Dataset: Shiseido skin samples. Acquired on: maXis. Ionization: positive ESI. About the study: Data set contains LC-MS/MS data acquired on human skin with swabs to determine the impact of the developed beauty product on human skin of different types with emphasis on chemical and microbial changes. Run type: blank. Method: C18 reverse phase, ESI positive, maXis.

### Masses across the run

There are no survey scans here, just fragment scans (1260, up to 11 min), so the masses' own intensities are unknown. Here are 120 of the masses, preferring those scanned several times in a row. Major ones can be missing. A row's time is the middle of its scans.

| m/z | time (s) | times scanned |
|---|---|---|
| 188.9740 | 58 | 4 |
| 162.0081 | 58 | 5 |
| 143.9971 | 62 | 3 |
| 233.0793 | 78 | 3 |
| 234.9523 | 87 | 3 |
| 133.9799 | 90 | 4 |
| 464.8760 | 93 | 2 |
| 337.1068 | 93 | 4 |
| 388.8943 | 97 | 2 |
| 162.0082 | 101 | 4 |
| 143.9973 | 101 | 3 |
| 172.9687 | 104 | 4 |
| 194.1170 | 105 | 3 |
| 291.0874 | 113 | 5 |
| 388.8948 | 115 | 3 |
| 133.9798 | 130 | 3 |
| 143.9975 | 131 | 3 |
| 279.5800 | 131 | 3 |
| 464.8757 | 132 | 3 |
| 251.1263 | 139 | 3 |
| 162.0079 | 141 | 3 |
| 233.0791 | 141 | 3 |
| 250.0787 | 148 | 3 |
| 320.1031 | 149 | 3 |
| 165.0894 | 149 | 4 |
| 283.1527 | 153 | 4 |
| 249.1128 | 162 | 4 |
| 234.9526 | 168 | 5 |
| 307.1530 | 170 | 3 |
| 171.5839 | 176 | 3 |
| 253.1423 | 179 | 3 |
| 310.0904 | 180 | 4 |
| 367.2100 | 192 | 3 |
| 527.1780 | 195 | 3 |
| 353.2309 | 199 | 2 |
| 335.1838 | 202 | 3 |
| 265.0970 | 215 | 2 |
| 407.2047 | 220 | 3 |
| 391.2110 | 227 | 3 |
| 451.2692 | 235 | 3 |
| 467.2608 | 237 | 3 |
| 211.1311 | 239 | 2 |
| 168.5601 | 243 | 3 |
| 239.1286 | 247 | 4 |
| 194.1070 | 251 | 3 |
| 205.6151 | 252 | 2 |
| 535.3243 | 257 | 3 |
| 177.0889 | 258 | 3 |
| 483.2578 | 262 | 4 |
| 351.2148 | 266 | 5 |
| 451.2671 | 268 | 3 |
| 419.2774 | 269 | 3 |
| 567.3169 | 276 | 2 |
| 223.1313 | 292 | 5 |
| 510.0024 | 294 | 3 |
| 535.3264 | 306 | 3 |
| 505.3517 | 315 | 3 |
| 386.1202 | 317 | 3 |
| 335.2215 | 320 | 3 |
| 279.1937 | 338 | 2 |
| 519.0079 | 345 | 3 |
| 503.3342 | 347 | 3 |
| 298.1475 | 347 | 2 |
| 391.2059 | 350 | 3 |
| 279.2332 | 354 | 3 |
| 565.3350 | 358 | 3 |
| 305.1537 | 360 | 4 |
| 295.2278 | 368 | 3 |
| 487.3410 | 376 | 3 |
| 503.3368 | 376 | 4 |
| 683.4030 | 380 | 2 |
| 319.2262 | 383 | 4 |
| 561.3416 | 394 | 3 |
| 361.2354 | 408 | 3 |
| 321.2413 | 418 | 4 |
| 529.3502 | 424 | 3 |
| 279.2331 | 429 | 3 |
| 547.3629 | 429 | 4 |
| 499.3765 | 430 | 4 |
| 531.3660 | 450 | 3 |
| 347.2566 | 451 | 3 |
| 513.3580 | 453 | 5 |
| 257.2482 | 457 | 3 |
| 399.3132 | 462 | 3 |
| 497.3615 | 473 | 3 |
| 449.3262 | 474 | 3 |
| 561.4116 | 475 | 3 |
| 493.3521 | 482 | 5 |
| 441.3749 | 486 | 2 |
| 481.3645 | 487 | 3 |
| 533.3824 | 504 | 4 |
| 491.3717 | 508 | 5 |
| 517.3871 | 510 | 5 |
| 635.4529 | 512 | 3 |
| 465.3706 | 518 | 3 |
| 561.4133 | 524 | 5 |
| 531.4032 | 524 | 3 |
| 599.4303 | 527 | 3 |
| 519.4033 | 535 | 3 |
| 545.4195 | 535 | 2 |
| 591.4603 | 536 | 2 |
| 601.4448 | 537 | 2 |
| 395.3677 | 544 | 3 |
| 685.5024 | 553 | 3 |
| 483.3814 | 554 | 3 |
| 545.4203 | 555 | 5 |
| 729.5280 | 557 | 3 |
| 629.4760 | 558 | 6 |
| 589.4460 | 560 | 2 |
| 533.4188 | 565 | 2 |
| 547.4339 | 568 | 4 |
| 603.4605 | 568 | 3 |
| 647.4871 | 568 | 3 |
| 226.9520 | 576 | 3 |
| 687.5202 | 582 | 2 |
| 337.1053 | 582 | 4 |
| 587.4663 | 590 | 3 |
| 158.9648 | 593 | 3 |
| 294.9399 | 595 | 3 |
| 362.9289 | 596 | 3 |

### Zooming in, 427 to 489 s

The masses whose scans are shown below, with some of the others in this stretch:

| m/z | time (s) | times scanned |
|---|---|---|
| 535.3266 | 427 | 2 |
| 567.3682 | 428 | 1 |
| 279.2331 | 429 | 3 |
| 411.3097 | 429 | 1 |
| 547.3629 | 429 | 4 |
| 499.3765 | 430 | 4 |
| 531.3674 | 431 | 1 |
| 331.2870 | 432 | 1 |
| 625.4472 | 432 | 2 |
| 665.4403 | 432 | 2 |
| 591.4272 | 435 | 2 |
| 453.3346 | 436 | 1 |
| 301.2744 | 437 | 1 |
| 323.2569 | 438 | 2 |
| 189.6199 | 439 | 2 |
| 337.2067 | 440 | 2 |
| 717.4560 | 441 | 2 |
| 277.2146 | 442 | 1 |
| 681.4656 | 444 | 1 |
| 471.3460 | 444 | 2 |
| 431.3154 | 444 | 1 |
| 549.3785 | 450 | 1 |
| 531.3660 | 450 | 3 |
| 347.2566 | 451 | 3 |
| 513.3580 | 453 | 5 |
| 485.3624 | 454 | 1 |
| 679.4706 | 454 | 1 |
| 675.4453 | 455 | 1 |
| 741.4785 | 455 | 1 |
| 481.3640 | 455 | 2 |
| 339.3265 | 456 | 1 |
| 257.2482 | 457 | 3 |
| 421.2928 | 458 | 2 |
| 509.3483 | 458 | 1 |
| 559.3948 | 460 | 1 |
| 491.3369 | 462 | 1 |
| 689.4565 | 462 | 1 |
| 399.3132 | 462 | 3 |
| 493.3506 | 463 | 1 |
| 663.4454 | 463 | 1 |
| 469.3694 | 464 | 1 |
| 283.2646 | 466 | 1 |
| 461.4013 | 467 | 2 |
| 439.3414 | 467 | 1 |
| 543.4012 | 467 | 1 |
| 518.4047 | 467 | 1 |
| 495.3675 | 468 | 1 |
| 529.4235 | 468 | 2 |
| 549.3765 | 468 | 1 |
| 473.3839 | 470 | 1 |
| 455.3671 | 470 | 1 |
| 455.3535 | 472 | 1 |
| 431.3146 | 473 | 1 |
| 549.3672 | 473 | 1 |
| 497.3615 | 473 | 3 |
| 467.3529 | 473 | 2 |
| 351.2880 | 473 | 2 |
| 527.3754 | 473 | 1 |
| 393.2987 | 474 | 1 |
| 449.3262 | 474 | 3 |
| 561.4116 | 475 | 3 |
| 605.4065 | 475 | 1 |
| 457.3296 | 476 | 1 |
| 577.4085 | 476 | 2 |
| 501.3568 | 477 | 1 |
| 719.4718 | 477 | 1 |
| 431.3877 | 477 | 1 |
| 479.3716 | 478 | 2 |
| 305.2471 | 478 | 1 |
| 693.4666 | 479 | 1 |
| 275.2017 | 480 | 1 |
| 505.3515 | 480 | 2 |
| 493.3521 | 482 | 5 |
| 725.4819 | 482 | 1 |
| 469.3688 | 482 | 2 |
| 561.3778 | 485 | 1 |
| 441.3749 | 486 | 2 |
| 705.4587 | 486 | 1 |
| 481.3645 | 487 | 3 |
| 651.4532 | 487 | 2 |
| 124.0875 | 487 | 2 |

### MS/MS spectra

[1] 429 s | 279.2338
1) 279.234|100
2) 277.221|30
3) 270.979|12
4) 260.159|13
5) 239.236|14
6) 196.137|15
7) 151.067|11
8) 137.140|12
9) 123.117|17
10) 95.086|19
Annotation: Best ion formula, uncertain: C18H31O2+. This scan alone may not settle the call.

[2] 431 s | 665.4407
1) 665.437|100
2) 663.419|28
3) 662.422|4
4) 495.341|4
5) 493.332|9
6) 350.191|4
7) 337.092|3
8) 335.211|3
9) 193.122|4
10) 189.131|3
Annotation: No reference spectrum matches. Formula: undetermined.

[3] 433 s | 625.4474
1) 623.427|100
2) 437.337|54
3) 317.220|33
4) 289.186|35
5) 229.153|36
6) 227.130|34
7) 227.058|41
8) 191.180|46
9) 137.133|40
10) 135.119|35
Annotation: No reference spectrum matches. Formula: undetermined. Small ions: 137.133 C10H17+.

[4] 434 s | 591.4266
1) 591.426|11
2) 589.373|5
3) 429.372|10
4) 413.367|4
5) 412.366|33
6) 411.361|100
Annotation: C35H59O7+; most likely C35H58O7 as [M+H]+. No structure assigned. (p = 0.95).
Chance of each structure for C35H58O7 [M+H]+: CCC(CCC(C)C1CCC2C3C(=O)C=C4CC(OC5OC(CO)C(O)C(O)C5O)CCC4(C)C3CCC12C)C(C)C: 0.47; other: 0.53
Peak assignments: 411.361 C29H47O+; 429.372 C29H49O2+; 591.426 precursor

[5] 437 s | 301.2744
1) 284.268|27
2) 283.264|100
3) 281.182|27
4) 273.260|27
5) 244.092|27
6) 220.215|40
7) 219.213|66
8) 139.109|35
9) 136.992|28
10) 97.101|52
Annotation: Best ion formula, uncertain: C18H37O3+. Some main peaks are unassigned, so the spectrum may be mixed.

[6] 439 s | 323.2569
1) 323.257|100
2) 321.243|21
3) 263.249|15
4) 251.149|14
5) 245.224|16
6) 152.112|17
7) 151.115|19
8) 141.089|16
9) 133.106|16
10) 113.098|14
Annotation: Best ion formula, uncertain: C18H36NaO3+. This ion alone may not settle the call.

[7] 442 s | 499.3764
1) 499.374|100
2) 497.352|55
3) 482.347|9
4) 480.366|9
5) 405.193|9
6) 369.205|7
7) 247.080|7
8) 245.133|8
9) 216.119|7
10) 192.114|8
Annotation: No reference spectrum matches. Formula: undetermined. Losses from the precursor: NH3 to 482.347.

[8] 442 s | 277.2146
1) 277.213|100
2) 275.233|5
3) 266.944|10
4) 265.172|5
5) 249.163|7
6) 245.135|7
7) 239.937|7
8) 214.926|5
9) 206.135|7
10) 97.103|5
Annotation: Best ion formula, uncertain: C16H30NaO2+. This ion alone may not settle the call.

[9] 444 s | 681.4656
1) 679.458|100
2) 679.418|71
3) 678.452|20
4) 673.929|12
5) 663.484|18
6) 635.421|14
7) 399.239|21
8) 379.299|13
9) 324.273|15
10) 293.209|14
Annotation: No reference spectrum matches. Formula: undetermined. Losses from the precursor: C2H6O to 635.421.

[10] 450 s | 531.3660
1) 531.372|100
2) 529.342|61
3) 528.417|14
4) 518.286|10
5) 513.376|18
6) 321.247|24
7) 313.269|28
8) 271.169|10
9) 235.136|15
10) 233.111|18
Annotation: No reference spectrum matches. Formula: undetermined.

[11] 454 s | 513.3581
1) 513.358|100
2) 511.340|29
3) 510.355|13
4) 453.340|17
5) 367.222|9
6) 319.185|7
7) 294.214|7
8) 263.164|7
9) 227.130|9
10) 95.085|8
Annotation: Best ion formula, uncertain: C32H49O5+.

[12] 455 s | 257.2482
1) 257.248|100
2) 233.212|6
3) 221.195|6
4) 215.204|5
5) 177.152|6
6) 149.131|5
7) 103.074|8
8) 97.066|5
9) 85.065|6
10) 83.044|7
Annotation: Ion formula C16H33O2+; adduct and structure open. This scan alone may not settle the call.

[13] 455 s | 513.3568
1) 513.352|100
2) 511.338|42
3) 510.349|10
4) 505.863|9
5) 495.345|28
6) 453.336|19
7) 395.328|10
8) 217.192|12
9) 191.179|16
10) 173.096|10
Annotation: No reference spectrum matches. Candidate ion formulas, none certain: C27H49N2O7+ 0.22. Losses from the precursor: H2O to 495.345, C2H4O2 to 453.336.

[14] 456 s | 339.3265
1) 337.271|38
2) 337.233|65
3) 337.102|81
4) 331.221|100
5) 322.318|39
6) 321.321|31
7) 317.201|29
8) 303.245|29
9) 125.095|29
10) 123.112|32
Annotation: Best ion formula, uncertain: C22H43O2+. Some main peaks are unassigned, so the spectrum may be mixed.

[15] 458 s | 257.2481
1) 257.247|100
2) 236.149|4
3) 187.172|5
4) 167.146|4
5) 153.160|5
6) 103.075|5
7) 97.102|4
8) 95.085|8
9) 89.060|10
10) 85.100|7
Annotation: C16H33O2+; most likely C16H32O2 as [M+H]+. No structure assigned.

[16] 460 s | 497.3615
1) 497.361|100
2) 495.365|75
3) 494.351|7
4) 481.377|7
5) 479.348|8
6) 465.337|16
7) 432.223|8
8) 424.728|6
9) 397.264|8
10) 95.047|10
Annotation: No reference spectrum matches. Formula: undetermined. Losses from the precursor: H2O to 479.348, CH4O to 465.337.

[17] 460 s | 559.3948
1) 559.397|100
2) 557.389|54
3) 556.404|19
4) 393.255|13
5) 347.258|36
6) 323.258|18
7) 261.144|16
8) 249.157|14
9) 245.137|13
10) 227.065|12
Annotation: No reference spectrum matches. Formula: undetermined.

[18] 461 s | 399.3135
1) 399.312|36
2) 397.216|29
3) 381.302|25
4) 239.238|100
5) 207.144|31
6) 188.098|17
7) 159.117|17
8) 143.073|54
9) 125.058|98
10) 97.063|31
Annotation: Ion formula C23H43O5+; adduct and structure open. This scan alone may not settle the call. Some main peaks are unassigned, so the spectrum may be mixed.

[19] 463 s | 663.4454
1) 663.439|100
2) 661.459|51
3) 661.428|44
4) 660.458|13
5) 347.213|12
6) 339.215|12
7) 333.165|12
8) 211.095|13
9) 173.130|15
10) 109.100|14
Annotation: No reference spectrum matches. Formula: undetermined.

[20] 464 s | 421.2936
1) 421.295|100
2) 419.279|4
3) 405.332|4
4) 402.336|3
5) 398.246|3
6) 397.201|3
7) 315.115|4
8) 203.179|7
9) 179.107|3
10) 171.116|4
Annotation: Best ion formula, uncertain: C23H42NaO5+. This ion alone may not settle the call.

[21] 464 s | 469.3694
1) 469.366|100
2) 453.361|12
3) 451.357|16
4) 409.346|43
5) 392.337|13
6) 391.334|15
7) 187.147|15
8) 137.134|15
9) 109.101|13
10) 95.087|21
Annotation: Best ion formula, uncertain: C31H49O3+. (p = 0.81).
Peak assignments: 95.087 C7H11+; 109.101 C8H13+; 137.134 C10H17+; 187.147 C14H19+; 391.334 C29H43+ (loss of C2H6O3); 409.346 C29H45O+ (loss of C2H4O2); 451.357 C31H47O2+ (loss of H2O); 469.366 precursor

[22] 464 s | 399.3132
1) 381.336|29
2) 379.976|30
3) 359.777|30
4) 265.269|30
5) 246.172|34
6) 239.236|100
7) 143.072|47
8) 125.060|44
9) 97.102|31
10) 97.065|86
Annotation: Best ion formula, uncertain: C23H43O5+. This scan alone may not settle the call. Some main peaks are unassigned, so the spectrum may be mixed.

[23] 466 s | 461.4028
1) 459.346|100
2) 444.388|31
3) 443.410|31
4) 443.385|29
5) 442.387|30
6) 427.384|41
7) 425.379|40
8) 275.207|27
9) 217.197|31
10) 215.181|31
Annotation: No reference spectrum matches. Formula: undetermined. Losses from the precursor: 2 H2O to 425.379.

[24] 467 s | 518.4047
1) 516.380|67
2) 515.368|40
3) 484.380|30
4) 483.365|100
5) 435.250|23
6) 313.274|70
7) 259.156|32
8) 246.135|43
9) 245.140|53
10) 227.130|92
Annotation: Best ion formula, uncertain: C28H56NO7+. This ion alone may not settle the call. (p = 0.61).
Peak assignments: 245.140 C12H21O5+; 246.135 C11H20NO5+; 259.156 C13H23O5+; 313.274 C19H37O3+; 483.365 C28H51O6+ (loss of H2O + NH3)

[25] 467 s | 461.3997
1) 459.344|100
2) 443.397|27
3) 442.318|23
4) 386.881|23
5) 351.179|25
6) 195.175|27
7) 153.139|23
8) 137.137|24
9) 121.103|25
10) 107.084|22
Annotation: Best ion formula, uncertain: C30H53O3+. Some main peaks are unassigned, so the spectrum may be mixed.

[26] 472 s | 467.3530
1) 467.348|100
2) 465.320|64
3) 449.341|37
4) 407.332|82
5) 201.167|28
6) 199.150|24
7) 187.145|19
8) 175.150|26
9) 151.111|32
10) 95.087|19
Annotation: Best ion formula, uncertain: C31H47O3+. (p = 0.90).
Peak assignments: 95.087 C7H11+; 151.111 C10H15O+; 175.150 C13H19+; 199.150 C15H19+; 407.332 C29H43O+ (loss of C2H4O2); 449.341 C31H45O2+ (loss of H2O); 467.348 precursor

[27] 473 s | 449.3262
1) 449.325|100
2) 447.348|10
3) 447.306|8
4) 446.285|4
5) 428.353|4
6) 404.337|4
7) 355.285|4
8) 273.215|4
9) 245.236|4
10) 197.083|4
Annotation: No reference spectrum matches. Formula: undetermined.

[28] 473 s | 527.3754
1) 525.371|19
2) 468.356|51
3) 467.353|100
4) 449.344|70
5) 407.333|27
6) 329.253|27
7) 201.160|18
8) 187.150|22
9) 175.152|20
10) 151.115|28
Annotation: Ion formula C33H51O5+; adduct and structure open. (p = 0.99).
Chance of each structure for C33H50O5 [M+H]+: COC(=O)C12CCC3(C)C(=CCC4C5(C)CCC(=O)C(C)(C)C5CCC43C)C1CC(C)(C)C(OC(C)=O)C2: 0.06; COC(=O)C12CCC(C)=C(C=CC34OC3(C)CCC3C(C)(C)C(OC(C)=O)CCC34C)C1CC(C)(C)CC2: 0.05; other: 0.89
Peak assignments: 187.150 C14H19+; 407.333 C29H43O+; 449.344 C31H45O2+ (loss of C2H6O3); 467.353 C31H47O3+ (loss of C2H4O2)

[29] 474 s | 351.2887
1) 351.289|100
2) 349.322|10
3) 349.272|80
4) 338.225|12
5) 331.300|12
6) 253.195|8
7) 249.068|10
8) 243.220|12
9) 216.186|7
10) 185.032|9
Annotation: Ion formula C20H40NaO3+; adduct and structure open. This ion alone may not settle the call.

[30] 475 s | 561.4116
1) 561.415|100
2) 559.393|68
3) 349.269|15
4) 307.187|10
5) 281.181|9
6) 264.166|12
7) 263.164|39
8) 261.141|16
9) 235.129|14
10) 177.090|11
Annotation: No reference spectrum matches. Formula: undetermined.

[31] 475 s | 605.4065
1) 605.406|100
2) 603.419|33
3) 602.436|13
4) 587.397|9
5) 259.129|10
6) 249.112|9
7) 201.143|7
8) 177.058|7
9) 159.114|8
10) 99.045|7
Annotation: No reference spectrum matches. Formula: undetermined. Losses from the precursor: H2O to 587.397.

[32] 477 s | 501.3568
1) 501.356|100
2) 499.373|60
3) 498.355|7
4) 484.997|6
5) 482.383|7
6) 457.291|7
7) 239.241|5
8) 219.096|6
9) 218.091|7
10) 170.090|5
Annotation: Best ion formula, uncertain: C26H54KO6+. This ion alone may not settle the call.

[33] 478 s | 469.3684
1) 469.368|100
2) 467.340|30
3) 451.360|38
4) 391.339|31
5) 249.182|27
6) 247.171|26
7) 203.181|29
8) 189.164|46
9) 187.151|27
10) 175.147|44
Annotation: Ion formula C31H49O3+; adduct and structure open. (p = 0.92).
Peak assignments: 175.147 C13H19+; 189.164 C14H21+; 203.181 C15H23+; 247.171 C16H23O2+; 249.182 C16H25O2+; 391.339 C29H43+ (loss of C2H6O3); 451.360 C31H47O2+ (loss of H2O); 469.368 precursor

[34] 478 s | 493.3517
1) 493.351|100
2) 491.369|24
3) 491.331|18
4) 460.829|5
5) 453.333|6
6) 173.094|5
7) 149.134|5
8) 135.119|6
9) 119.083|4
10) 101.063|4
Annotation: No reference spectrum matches. Formula: undetermined. Small ions: 149.134 C11H17+, 135.119 C10H15+.

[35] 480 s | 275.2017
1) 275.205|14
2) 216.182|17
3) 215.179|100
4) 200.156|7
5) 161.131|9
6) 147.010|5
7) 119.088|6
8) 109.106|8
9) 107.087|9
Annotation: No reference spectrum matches. Candidate ion formulas, none certain: C18H27O2+ 0.60. Under C18H27O2+: assigned product ions: 215.179 C16H23+, 161.131 C12H17+, 107.087 C8H11+. Losses from the precursor: C2H4O2 to 215.179.

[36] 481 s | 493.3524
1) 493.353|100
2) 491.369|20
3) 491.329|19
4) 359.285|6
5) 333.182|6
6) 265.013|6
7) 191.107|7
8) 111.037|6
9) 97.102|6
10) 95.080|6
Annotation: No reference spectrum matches. Formula: undetermined. Small ions: 97.102 C7H13+.

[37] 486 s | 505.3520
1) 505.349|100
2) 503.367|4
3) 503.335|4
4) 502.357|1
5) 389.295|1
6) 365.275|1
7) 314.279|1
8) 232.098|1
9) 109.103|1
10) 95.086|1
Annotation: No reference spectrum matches. Formula: undetermined. Small ions: 109.103 C8H13+, 95.086 C7H11+.

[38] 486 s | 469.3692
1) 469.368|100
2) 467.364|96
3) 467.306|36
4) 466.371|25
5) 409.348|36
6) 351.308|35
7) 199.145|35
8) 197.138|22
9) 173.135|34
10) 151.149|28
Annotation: Best ion formula, uncertain: C31H49O3+. This scan alone may not settle the call. Some main peaks are unassigned, so the spectrum may be mixed.

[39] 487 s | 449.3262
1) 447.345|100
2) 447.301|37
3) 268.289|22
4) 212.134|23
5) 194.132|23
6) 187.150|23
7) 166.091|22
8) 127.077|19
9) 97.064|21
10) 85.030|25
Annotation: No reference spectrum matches. Formula: undetermined. Small ions: 85.030 C4H5O2+.

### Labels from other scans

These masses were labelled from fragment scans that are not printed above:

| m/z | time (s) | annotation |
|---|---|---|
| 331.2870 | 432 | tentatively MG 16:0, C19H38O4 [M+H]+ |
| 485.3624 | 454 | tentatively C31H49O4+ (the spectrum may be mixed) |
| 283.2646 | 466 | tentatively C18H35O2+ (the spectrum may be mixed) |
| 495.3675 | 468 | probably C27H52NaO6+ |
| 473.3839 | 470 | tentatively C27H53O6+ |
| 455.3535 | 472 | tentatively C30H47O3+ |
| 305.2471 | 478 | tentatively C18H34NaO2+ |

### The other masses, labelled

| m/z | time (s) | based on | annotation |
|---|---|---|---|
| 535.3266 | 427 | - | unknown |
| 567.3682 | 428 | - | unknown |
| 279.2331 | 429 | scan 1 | tentatively C18H31O2+ |
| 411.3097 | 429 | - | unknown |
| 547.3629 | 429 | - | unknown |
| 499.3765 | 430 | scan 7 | unknown |
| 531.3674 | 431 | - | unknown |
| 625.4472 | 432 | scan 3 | unknown |
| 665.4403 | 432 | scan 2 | unknown |
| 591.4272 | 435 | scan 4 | probably C35H58O7 [M+H]+ |
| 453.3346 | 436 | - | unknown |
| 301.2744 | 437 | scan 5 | tentatively C18H37O3+ (the spectrum may be mixed) |
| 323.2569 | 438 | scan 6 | tentatively C18H36NaO3+ |
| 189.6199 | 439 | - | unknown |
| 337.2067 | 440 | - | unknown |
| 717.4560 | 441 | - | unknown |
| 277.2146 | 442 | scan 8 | tentatively C16H30NaO2+ |
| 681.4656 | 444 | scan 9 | unknown |
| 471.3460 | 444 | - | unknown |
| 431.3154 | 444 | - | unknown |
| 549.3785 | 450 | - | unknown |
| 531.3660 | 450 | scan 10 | unknown |
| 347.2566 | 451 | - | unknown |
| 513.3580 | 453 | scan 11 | tentatively C32H49O5+ |
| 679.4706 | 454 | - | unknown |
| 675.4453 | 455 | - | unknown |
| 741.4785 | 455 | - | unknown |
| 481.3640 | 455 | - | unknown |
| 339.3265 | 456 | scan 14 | tentatively C22H43O2+ (the spectrum may be mixed) |
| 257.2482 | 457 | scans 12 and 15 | probably C16H32O2 [M+H]+ |
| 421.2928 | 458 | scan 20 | tentatively C23H42NaO5+ |
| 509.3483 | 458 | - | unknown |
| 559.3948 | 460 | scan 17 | unknown |
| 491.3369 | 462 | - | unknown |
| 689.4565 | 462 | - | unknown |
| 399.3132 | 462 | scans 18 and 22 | probably C23H43O5+ (the spectrum may be mixed) |
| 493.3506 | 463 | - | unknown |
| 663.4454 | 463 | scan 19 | unknown |
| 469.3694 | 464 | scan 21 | tentatively C31H49O3+ |
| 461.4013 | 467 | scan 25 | tentatively C30H53O3+ (the spectrum may be mixed) |
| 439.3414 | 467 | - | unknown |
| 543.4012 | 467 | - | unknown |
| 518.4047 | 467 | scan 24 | tentatively C28H56NO7+ |
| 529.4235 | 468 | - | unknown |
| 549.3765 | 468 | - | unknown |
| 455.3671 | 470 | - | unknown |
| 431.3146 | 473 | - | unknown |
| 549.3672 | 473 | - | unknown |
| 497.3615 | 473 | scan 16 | unknown |
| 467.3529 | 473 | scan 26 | tentatively C31H47O3+ |
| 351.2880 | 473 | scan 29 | probably C20H40NaO3+ |
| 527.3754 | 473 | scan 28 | C33H51O5+ |
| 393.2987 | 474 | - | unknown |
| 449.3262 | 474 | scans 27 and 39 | unknown |
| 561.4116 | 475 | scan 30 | unknown |
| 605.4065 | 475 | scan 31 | unknown |
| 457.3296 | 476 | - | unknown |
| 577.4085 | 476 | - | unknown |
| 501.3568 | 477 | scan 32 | tentatively C26H54KO6+ |
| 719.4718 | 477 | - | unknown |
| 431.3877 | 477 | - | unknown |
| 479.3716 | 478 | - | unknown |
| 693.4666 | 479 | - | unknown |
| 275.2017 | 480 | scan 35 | unknown |
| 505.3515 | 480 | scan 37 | unknown |
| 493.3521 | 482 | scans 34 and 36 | unknown |
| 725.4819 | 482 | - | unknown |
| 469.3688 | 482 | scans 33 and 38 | C31H49O3+ |
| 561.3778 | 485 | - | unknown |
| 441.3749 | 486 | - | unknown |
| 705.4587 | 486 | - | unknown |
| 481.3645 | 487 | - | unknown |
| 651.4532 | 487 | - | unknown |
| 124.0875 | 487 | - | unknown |